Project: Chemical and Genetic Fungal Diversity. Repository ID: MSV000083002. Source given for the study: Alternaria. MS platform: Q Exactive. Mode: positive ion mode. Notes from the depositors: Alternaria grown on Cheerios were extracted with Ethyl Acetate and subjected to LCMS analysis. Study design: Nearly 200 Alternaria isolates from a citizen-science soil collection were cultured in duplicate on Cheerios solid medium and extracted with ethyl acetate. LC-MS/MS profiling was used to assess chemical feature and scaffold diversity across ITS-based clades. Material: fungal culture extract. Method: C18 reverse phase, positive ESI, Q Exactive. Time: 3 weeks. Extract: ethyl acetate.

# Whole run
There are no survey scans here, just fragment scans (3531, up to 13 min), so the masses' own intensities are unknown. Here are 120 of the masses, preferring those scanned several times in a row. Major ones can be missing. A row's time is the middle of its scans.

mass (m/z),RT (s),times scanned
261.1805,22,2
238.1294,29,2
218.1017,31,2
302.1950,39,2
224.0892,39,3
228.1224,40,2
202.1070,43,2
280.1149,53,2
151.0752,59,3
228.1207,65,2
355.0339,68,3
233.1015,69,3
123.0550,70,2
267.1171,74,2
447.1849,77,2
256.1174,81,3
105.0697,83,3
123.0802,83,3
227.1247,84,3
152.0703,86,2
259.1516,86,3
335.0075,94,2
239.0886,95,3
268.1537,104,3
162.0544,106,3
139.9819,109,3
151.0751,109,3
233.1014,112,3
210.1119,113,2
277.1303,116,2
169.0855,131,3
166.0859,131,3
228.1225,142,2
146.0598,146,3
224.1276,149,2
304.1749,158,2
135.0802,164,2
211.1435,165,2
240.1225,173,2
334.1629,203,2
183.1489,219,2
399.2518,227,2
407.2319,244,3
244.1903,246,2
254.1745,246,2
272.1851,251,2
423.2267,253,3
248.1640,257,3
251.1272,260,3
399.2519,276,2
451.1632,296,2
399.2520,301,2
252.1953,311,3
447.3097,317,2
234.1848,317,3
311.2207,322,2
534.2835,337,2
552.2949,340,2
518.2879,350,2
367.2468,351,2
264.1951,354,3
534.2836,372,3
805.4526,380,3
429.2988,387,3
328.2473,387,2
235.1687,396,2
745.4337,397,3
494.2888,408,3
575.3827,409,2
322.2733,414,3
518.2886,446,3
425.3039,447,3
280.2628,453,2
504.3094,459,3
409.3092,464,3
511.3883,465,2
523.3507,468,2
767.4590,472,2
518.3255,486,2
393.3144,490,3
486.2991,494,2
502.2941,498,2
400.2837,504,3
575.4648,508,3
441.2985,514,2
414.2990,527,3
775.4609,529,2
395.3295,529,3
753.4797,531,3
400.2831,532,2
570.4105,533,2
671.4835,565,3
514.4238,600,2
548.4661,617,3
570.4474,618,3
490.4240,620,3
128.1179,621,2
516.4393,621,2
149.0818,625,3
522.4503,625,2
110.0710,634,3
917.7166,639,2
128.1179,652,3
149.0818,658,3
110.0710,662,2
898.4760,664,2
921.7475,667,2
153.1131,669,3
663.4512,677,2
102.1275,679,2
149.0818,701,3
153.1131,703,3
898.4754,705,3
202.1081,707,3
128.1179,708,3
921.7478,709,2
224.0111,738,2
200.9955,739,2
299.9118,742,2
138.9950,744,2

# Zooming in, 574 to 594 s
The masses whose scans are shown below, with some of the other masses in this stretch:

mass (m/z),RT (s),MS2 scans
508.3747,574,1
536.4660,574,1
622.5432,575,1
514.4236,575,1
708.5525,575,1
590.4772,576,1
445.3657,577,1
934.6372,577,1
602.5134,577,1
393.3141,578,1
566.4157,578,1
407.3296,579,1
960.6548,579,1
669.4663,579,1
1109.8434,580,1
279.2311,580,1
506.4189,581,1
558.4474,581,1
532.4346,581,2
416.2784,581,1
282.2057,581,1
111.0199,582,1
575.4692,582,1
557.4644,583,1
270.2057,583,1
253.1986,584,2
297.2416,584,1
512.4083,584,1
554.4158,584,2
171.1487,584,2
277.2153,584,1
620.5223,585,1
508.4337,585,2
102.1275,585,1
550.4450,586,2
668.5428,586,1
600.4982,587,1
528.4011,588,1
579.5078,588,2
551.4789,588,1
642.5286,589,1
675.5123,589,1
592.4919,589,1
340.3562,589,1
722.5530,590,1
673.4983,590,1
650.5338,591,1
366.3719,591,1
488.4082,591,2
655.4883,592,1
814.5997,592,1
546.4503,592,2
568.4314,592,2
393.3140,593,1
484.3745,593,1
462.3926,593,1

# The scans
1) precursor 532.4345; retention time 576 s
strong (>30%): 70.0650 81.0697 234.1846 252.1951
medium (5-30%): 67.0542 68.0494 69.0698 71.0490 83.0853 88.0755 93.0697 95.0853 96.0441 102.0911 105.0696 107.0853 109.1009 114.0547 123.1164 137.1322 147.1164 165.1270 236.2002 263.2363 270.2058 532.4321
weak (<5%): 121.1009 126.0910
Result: The ion is C33H58NO4+. Estimated probability 0.98.
Peaks: 67.0542 C5H7+; 68.0494 C4H6N+; 69.0698 C5H9+; 70.0650 C4H8N+; 71.0490 C4H7O+; 81.0697 C6H9+; 83.0853 C6H11+; 88.0755 C4H10NO+; 93.0697 C7H9+; 95.0853 C7H11+; 96.0441 C5H6NO+; 102.0911 C5H12NO+; 105.0696 C8H9+; 107.0853 C8H11+; 109.1009 C8H13+; 114.0547 C5H8NO2+; 121.1009 C9H13+; 123.1164 C9H15+; 126.0910 C7H12NO+; 137.1322 C10H17+; 147.1164 C11H15+; 165.1270 C11H17O+; 234.1846 C15H24NO+; 236.2002 C15H26NO+; 252.1951 C15H26NO2+; 263.2363 C18H31O+; 270.2058 C15H28NO3+; 532.4321 C33H58NO4+ precursor

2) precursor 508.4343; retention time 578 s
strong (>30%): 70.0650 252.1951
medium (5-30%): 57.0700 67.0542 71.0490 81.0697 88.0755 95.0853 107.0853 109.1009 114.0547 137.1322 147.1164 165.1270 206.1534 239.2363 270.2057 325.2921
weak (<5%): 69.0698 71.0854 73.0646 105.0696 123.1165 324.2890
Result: The ion is C31H58NO4+. Estimated probability 0.98.
Peaks: 57.0700 C4H9+; 67.0542 C5H7+; 69.0698 C5H9+; 70.0650 C4H8N+; 71.0490 C4H7O+; 71.0854 C5H11+; 73.0646 C4H9O+; 81.0697 C6H9+; 88.0755 C4H10NO+; 95.0853 C7H11+; 105.0696 C8H9+; 107.0853 C8H11+; 109.1009 C8H13+; 114.0547 C5H8NO2+; 123.1165 C9H15+; 137.1322 C10H17+; 147.1164 C11H15+; 165.1270 C11H17O+; 206.1534 C13H20NO+; 239.2363 C16H31O+; 252.1951 C15H26NO2+; 270.2057 C15H28NO3+; 324.2890 C20H38NO2+ (loss of C11H20O2)

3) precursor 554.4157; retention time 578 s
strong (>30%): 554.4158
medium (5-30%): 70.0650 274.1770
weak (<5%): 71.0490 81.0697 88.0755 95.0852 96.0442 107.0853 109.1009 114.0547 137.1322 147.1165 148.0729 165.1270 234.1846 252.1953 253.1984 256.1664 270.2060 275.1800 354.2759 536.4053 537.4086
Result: The ion is C33H57NNaO4+. Another ion of the same compound would help confirm this. Estimated probability 0.94.
Peaks: 70.0650 C4H8N+; 71.0490 C4H7O+; 81.0697 C6H9+; 88.0755 C4H10NO+; 95.0852 C7H11+; 96.0442 C5H6NO+; 107.0853 C8H11+; 109.1009 C8H13+; 114.0547 C5H8NO2+; 137.1322 C10H17+; 147.1165 C11H15+; 148.0729 C7H11NNaO+; 165.1270 C11H17O+; 234.1846 C15H24NO+; 252.1953 C15H26NO2+; 256.1664 C15H23NNaO+; 270.2060 C15H28NO3+; 274.1770 C15H25NNaO2+; 354.2759 C22H37NNaO+; 536.4053 C33H55NNaO3+ (loss of H2O); 554.4158 C33H57NNaO4+ precursor

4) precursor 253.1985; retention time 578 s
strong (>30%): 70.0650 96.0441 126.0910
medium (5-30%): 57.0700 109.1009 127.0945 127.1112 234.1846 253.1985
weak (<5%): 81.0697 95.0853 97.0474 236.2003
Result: The ion is C15H26NO2+. What was isolated is the M+1 isotope of that ion. Estimated probability 0.98.

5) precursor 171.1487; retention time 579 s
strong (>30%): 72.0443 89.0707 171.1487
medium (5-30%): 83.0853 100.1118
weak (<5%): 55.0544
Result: Likely formula C9H18N2O ([M+H]+, ion C9H19N2O+). Estimated probability 0.89.
Candidates for C9H18N2O [M+H]+, with the chance of each: 28% 3-Cyclohexyl-1,1-dimethylurea, CN(C)C(=O)NC1CCCCC1; 72% none of these
Peaks: 55.0544 C4H7+ (loss of C5H12N2O); 72.0443 C3H6NO+ (loss of C6H13N); 83.0853 C6H11+ (loss of C3H8N2O); 89.0707 C3H9N2O+ (loss of C6H10); 100.1118 C6H14N+ (loss of C3H5NO); 171.1487 C9H19N2O+ precursor

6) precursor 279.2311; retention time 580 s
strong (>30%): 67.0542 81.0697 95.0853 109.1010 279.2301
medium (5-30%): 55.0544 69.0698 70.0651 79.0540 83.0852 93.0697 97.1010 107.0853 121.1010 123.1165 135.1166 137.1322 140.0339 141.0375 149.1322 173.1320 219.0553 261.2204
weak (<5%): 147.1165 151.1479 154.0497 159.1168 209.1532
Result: The ion is C18H31O2+. Estimated probability 1.00. Likely class: Fatty Acyls.
Peaks: 55.0544 C4H7+; 67.0542 C5H7+; 69.0698 C5H9+; 79.0540 C6H7+; 81.0697 C6H9+ (loss of C12H22O2); 83.0852 C6H11+ (loss of C12H20O2); 93.0697 C7H9+ (loss of C11H22O2); 95.0853 C7H11+ (loss of C11H20O2); 97.1010 C7H13+ (loss of C11H18O2); 107.0853 C8H11+ (loss of C10H20O2); 109.1010 C8H13+ (loss of C10H18O2); 121.1010 C9H13+ (loss of C9H18O2); 123.1165 C9H15+ (loss of C9H16O2); 135.1166 C10H15+ (loss of C8H16O2); 137.1322 C10H17+ (loss of C8H14O2); 147.1165 C11H15+ (loss of C7H16O2); 149.1322 C11H17+ (loss of C7H14O2); 151.1479 C11H19+ (loss of C7H12O2); 209.1532 C13H21O2+ (loss of C5H10); 261.2204 C18H29O+ (loss of H2O); 279.2301 C18H31O2+ precursor

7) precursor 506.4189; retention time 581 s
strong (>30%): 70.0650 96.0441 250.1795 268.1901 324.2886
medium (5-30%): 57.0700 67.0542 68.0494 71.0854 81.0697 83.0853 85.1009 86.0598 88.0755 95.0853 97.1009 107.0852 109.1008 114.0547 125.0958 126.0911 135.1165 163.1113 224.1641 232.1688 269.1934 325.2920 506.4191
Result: Ion formula probably C31H56NO4+. Estimated probability 0.63.
Peaks: 57.0700 C4H9+; 67.0542 C5H7+; 68.0494 C4H6N+; 70.0650 C4H8N+; 71.0854 C5H11+; 81.0697 C6H9+; 83.0853 C6H11+; 85.1009 C6H13+; 86.0598 C4H8NO+; 88.0755 C4H10NO+; 95.0853 C7H11+; 96.0441 C5H6NO+; 97.1009 C7H13+; 107.0852 C8H11+; 109.1008 C8H13+; 114.0547 C5H8NO2+; 125.0958 C8H13O+; 126.0911 C7H12NO+; 135.1165 C10H15+; 163.1113 C11H15O+; 224.1641 C13H22NO2+; 232.1688 C15H22NO+; 250.1795 C15H24NO2+; 268.1901 C15H26NO3+; 324.2886 C20H38NO2+ (loss of C11H18O2); 506.4191 C31H56NO4+ precursor

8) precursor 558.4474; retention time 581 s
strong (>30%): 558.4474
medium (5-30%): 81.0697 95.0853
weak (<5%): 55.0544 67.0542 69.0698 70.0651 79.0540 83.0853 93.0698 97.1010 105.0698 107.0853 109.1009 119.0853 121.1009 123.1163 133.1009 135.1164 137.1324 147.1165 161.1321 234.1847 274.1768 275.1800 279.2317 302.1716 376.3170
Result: The ion is C35H60NO4+. Estimated probability 0.96.
Peaks: 55.0544 C4H7+; 67.0542 C5H7+; 69.0698 C5H9+; 79.0540 C6H7+; 81.0697 C6H9+; 83.0853 C6H11+; 93.0698 C7H9+; 95.0853 C7H11+; 97.1010 C7H13+; 105.0698 C8H9+; 107.0853 C8H11+; 109.1009 C8H13+; 119.0853 C9H11+; 121.1009 C9H13+; 123.1163 C9H15+; 133.1009 C10H13+; 135.1164 C10H15+; 137.1324 C10H17+; 147.1165 C11H15+; 161.1321 C12H17+; 234.1847 C15H24NO+; 279.2317 C18H31O2+; 558.4474 C35H60NO4+ precursor

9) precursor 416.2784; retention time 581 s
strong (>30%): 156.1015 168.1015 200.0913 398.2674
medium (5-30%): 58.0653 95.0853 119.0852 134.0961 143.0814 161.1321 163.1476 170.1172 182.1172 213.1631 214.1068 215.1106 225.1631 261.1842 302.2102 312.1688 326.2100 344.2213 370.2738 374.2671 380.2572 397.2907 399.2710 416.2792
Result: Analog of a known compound (CCC(C)c1c(O)c(C(=O)C2C3C(C)CC(C)CC3C=CC2C2(C)OC2C)c(O)n1C); mass difference -14.0157, -CH2. Formula C25H37NO4, [M+H]+. Likely change: one CH2 fewer (demethylated form or lower homolog). Treat the relationship as a lead only.
Peaks: 95.0853 C7H11+; 119.0852 C9H11+; 156.1015 C8H14NO2+; 161.1321 C12H17+; 163.1476 C12H19+; 168.1015 C9H14NO2+; 170.1172 C9H16NO2+; 182.1172 C10H16NO2+; 200.0913 C9H14NO4+; 213.1631 C16H21+; 214.1068 C10H16NO4+; 225.1631 C17H21+ (loss of C8H17NO4); 261.1842 C17H25O2+ (loss of C8H13NO2); 302.2102 C19H28NO2+ (loss of C6H10O2); 326.2100 C21H28NO2+ (loss of C4H10O2); 344.2213 C21H30NO3+ (loss of C4H8O); 370.2738 C24H36NO2+ (loss of CH2O2); 374.2671 C23H36NO3+ (loss of C2H2O); 380.2572 C25H34NO2+ (loss of 2 H2O); 398.2674 C25H36NO3+ (loss of H2O); 416.2792 C25H38NO4+ precursor

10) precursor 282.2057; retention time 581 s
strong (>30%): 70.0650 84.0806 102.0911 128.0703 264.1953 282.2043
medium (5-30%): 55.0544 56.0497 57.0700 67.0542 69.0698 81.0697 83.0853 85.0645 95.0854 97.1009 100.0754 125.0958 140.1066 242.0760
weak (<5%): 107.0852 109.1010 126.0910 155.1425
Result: Likely formula C16H27NO3 ([M+H]+, ion C16H28NO3+). Estimated probability 0.96. Likely class: Pyrrolidines.
Candidates for C16H27NO3 [M+H]+, with the chance of each: 25% CC=CCCCCC(=O)C(C)C(=O)N1CCCC1CO; 75% none of these
Peaks: 55.0544 C4H7+; 56.0497 C3H6N+; 57.0700 C4H9+; 67.0542 C5H7+; 69.0698 C5H9+; 70.0650 C4H8N+; 81.0697 C6H9+; 83.0853 C6H11+ (loss of C10H17NO3); 84.0806 C5H10N+ (loss of C11H18O3); 85.0645 C5H9O+ (loss of C11H19NO2); 95.0854 C7H11+ (loss of C9H17NO3); 97.1009 C7H13+ (loss of C9H15NO3); 100.0754 C5H10NO+ (loss of C11H18O2); 102.0911 C5H12NO+ (loss of C11H16O2); 107.0852 C8H11+ (loss of C8H17NO3); 109.1010 C8H13+ (loss of C8H15NO3); 125.0958 C8H13O+ (loss of C8H15NO2); 126.0910 C7H12NO+ (loss of C9H16O2); 128.0703 C6H10NO2+ (loss of C10H18O); 140.1066 C8H14NO+ (loss of C8H14O2); 155.1425 C10H19O+ (loss of C6H9NO2); 264.1953 C16H26NO2+ (loss of H2O); 282.2043 C16H28NO3+ precursor

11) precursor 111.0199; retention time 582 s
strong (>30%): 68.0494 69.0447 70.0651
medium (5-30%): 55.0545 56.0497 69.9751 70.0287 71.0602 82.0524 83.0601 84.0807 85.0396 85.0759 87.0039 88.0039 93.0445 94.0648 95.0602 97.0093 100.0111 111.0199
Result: Not annotated.

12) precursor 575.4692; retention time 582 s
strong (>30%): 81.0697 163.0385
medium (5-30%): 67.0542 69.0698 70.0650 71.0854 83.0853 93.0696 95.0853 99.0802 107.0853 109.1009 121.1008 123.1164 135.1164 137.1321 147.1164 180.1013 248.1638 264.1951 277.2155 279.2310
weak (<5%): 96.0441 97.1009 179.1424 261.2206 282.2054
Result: Small ions: 147.1164 C11H15+, 137.1321 C10H17+, 135.1164 C10H15+, 123.1164 C9H15+, 121.1008 C9H13+, 109.1009 C8H13+, 107.0853 C8H11+, 99.0802 C6H11O+, 95.0853 C7H11+, 93.0696 C7H9+, 83.0853 C6H11+, 81.0697 C6H9+, 71.0854 C5H11+, 70.0650 C4H8N+, 69.0698 C5H9+, 67.0542 C5H7+. Ranked ion formulas (unconfirmed): C33H67O5S+, score 0.11.

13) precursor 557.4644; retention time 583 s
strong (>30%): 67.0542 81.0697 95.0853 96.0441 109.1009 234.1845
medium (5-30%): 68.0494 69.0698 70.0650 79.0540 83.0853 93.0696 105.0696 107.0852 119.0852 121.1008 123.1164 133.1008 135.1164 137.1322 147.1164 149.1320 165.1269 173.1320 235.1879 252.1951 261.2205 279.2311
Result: Small ions: 173.1320 C13H17+, 165.1269 C11H17O+, 149.1320 C11H17+, 147.1164 C11H15+, 137.1322 C10H17+, 135.1164 C10H15+, 133.1008 C10H13+, 123.1164 C9H15+, 121.1008 C9H13+, 119.0852 C9H11+, 109.1009 C8H13+, 107.0852 C8H11+, 105.0696 C8H9+, 96.0441 C5H6NO+, 95.0853 C7H11+, 93.0696 C7H9+, 83.0853 C6H11+, 81.0697 C6H9+, 79.0540 C6H7+, 70.0650 C4H8N+, 69.0698 C5H9+, 68.0494 C4H6N+, 67.0542 C5H7+. Possible markers: 70.0650 (proline immonium). Ranked ion formulas (unconfirmed): C35H61N2O3+, score 0.17. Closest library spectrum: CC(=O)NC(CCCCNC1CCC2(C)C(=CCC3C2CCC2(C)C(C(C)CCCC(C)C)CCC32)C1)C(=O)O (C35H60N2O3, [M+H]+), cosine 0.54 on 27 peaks; too weak to name it.

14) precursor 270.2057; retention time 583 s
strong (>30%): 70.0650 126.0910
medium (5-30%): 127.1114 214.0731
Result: The ion is C15H28NO3+. Estimated probability 1.00.
Peaks: 70.0650 C4H8N+; 126.0910 C7H12NO+ (loss of C8H16O2); 127.1114 C8H15O+ (loss of C7H13NO2)

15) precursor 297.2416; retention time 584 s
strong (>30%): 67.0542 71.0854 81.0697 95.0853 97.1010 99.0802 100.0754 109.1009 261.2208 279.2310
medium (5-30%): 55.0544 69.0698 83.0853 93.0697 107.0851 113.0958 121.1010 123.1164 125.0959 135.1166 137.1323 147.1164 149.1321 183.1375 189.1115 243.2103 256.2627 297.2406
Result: Precursor loses H2O to 279.2310, 2 H2O to 261.2208, 3 H2O to 243.2103. Small ions: 149.1321 C11H17+, 137.1323 C10H17+, 135.1166 C10H15+, 125.0959 C8H13O+, 123.1164 C9H15+, 121.1010 C9H13+, 113.0958 C7H13O+, 109.1009 C8H13+, 107.0851 C8H11+, 99.0802 C6H11O+, 97.1010 C7H13+, 95.0853 C7H11+, 93.0697 C7H9+, 83.0853 C6H11+, 81.0697 C6H9+, 71.0854 C5H11+, 69.0698 C5H9+, 67.0542 C5H7+, 55.0544 C4H7+.

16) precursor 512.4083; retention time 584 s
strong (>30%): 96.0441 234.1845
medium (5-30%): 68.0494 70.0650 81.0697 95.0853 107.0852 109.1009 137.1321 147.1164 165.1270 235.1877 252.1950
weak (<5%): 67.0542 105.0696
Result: Ion formula probably C33H54NO3+. Estimated probability 0.63.
Peaks: 67.0542 C5H7+; 68.0494 C4H6N+; 70.0650 C4H8N+; 81.0697 C6H9+; 95.0853 C7H11+; 96.0441 C5H6NO+; 105.0696 C8H9+; 107.0852 C8H11+; 109.1009 C8H13+; 137.1321 C10H17+; 147.1164 C11H15+; 165.1270 C11H17O+; 234.1845 C15H24NO+; 252.1950 C15H26NO2+

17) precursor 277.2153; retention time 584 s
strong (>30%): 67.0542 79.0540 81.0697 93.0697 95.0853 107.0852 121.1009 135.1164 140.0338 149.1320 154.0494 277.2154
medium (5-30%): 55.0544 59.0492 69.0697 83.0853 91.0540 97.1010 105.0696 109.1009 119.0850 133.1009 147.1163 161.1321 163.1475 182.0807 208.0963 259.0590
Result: The ion is C18H29O2+. Estimated probability 1.00.
Peaks: 55.0544 C4H7+; 59.0492 C3H7O+; 67.0542 C5H7+; 69.0697 C5H9+; 79.0540 C6H7+ (loss of C12H22O2); 81.0697 C6H9+ (loss of C12H20O2); 83.0853 C6H11+ (loss of C12H18O2); 91.0540 C7H7+ (loss of C11H22O2); 93.0697 C7H9+ (loss of C11H20O2); 95.0853 C7H11+ (loss of C11H18O2); 97.1010 C7H13+ (loss of C11H16O2); 105.0696 C8H9+ (loss of C10H20O2); 107.0852 C8H11+ (loss of C10H18O2); 109.1009 C8H13+ (loss of C10H16O2); 119.0850 C9H11+ (loss of C9H18O2); 121.1009 C9H13+ (loss of C9H16O2); 133.1009 C10H13+ (loss of C8H16O2); 135.1164 C10H15+ (loss of C8H14O2); 147.1163 C11H15+ (loss of C7H14O2); 149.1320 C11H17+ (loss of C7H12O2); 161.1321 C12H17+ (loss of C6H12O2); 163.1475 C12H19+ (loss of C6H10O2); 277.2154 C18H29O2+ precursor

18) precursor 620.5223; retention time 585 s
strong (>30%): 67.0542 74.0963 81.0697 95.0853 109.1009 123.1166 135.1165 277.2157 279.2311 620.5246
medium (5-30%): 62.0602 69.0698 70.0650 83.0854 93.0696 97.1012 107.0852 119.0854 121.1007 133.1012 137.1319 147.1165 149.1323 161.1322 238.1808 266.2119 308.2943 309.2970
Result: Ion formula probably C38H70NO5+. Estimated probability 0.78.
Peaks: 67.0542 C5H7+; 69.0698 C5H9+; 81.0697 C6H9+; 83.0854 C6H11+; 93.0696 C7H9+; 95.0853 C7H11+; 97.1012 C7H13+; 107.0852 C8H11+; 109.1009 C8H13+; 119.0854 C9H11+; 121.1007 C9H13+; 123.1166 C9H15+; 133.1012 C10H13+; 135.1165 C10H15+; 137.1319 C10H17+; 147.1165 C11H15+; 149.1323 C11H17+; 161.1322 C12H17+; 277.2157 C18H29O2+; 279.2311 C18H31O2+; 308.2943 C20H38NO+; 620.5246 C38H70NO5+ precursor

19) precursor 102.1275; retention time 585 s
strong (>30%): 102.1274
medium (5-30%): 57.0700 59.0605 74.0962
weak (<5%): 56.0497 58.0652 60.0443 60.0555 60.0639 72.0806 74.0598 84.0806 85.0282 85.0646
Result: Tentatively Triethylamine, CCN(CC)CC (C6H15N, [M+H]+). Estimated probability 0.61. Likely class: Organonitrogen compounds.
Candidates for C6H15N [M+H]+, with the chance of each: 61% Triethylamine, CCN(CC)CC; 4% N,N-dimethylbutylamine, CCCCN(C)C; 3% hexylamine, CCCCCCN; 32% none of these
Peaks: 57.0700 C4H9+ (loss of C2H7N); 58.0652 C3H8N+ (loss of C3H8); 72.0806 C4H10N+ (loss of C2H6); 74.0962 C4H12N+ (loss of C2H4); 102.1274 C6H16N+ precursor

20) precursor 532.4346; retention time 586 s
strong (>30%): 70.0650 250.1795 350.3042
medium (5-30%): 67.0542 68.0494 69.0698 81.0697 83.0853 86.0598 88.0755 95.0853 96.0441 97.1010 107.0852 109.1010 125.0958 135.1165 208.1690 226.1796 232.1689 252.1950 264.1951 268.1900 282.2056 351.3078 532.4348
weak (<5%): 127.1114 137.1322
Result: The ion is C33H58NO4+. Estimated probability 0.98.
Peaks: 67.0542 C5H7+; 68.0494 C4H6N+; 69.0698 C5H9+; 70.0650 C4H8N+; 81.0697 C6H9+; 83.0853 C6H11+; 86.0598 C4H8NO+; 88.0755 C4H10NO+; 95.0853 C7H11+; 96.0441 C5H6NO+; 97.1010 C7H13+; 107.0852 C8H11+; 109.1010 C8H13+; 125.0958 C8H13O+; 127.1114 C8H15O+; 135.1165 C10H15+; 137.1322 C10H17+; 208.1690 C13H22NO+; 226.1796 C13H24NO2+; 232.1689 C15H22NO+; 250.1795 C15H24NO2+; 252.1950 C15H26NO2+; 264.1951 C16H26NO2+; 268.1900 C15H26NO3+; 282.2056 C16H28NO3+; 350.3042 C22H40NO2+ (loss of C11H18O2); 532.4348 C33H58NO4+ precursor

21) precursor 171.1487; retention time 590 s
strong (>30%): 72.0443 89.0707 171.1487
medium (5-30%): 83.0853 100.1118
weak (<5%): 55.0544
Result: Likely formula C9H18N2O ([M+H]+, ion C9H19N2O+). Estimated probability 0.89.
Candidates for C9H18N2O [M+H]+, with the chance of each: 28% 3-Cyclohexyl-1,1-dimethylurea, CN(C)C(=O)NC1CCCCC1; 72% none of these
Peaks: 55.0544 C4H7+ (loss of C5H12N2O); 72.0443 C3H6NO+ (loss of C6H13N); 83.0853 C6H11+ (loss of C3H8N2O); 89.0707 C3H9N2O+ (loss of C6H10); 100.1118 C6H14N+ (loss of C3H5NO); 171.1487 C9H19N2O+ precursor

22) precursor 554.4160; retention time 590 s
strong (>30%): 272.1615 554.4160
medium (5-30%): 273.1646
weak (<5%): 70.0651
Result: The ion is C33H57NNaO4+. Another ion of the same compound would help confirm this. Estimated probability 0.96.
Peaks: 70.0651 C4H8N+; 272.1615 C15H23NNaO2+; 554.4160 C33H57NNaO4+ precursor

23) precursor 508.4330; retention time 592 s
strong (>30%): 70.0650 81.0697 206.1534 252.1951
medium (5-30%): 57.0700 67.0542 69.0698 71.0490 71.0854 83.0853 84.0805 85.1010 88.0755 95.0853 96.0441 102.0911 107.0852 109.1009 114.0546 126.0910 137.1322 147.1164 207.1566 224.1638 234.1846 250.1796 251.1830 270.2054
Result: The ion is C31H58NO4+. Estimated probability 0.98.
Peaks: 57.0700 C4H9+; 67.0542 C5H7+; 69.0698 C5H9+; 70.0650 C4H8N+; 71.0490 C4H7O+; 71.0854 C5H11+; 81.0697 C6H9+; 83.0853 C6H11+; 84.0805 C5H10N+; 85.1010 C6H13+; 88.0755 C4H10NO+; 95.0853 C7H11+; 96.0441 C5H6NO+; 102.0911 C5H12NO+; 107.0852 C8H11+; 109.1009 C8H13+; 114.0546 C5H8NO2+; 126.0910 C7H12NO+; 137.1322 C10H17+; 147.1164 C11H15+; 206.1534 C13H20NO+; 224.1638 C13H22NO2+; 234.1846 C15H24NO+; 250.1796 C15H24NO2+; 252.1951 C15H26NO2+; 270.2054 C15H28NO3+

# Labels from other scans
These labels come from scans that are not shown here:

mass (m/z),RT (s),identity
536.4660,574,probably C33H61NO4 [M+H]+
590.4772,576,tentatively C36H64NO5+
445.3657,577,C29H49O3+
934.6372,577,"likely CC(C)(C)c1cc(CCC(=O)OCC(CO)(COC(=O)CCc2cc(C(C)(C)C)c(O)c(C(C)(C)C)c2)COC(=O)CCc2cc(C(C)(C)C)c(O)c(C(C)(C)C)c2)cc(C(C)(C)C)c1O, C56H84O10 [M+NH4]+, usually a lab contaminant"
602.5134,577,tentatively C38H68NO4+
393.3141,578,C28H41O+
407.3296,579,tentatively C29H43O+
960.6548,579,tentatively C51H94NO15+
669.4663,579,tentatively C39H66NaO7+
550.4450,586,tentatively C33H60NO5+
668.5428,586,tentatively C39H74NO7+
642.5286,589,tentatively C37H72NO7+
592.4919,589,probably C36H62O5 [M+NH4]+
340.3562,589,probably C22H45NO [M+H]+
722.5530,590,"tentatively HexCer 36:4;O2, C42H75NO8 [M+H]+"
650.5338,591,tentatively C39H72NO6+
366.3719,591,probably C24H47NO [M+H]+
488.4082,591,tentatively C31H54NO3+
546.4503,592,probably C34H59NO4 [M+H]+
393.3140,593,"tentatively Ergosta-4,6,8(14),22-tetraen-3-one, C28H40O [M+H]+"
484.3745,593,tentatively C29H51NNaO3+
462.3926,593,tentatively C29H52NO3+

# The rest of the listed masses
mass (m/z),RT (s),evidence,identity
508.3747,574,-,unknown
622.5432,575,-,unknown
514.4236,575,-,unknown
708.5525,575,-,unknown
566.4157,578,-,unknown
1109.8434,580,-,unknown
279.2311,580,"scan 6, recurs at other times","C18H31O2+ (perhaps background, or a peak's tail)"
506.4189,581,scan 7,tentatively C31H56NO4+
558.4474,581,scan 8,C35H60NO4+
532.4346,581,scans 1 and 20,C33H58NO4+
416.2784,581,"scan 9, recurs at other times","probably C25H37NO4 [M+H]+ (perhaps background, or a peak's tail)"
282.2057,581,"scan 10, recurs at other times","probably C16H27NO3 [M+H]+ (perhaps background, or a peak's tail)"
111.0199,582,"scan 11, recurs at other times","unknown (perhaps background, or a peak's tail)"
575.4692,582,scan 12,unknown
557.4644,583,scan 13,unknown
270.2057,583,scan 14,C15H28NO3+
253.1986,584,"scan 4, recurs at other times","perhaps an isotope peak of C15H26NO2+ (perhaps background, or a peak's tail)"
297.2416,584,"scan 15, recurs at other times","unknown (perhaps background, or a peak's tail)"
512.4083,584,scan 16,tentatively C33H54NO3+
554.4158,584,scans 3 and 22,probably C33H57NNaO4+
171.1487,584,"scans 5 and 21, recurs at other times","probably C9H18N2O [M+H]+ (perhaps background, or a peak's tail)"
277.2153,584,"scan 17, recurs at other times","C18H29O2+ (perhaps background, or a peak's tail)"
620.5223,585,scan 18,tentatively C38H70NO5+
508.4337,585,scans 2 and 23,C31H58NO4+
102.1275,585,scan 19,"tentatively Triethylamine, C6H15N [M+H]+, usually a lab contaminant"
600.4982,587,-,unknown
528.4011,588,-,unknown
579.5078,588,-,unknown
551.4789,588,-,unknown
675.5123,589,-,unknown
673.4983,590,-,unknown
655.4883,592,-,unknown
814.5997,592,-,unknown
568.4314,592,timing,probably [M+Na]+ of the molecule that gives 546.4503 (C34H59NO4)

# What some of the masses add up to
- At 592 s, 2 masses probably come from one molecule, C34H59NO4: 546.4503 [M+H]+ and 568.4314 [M+Na]+.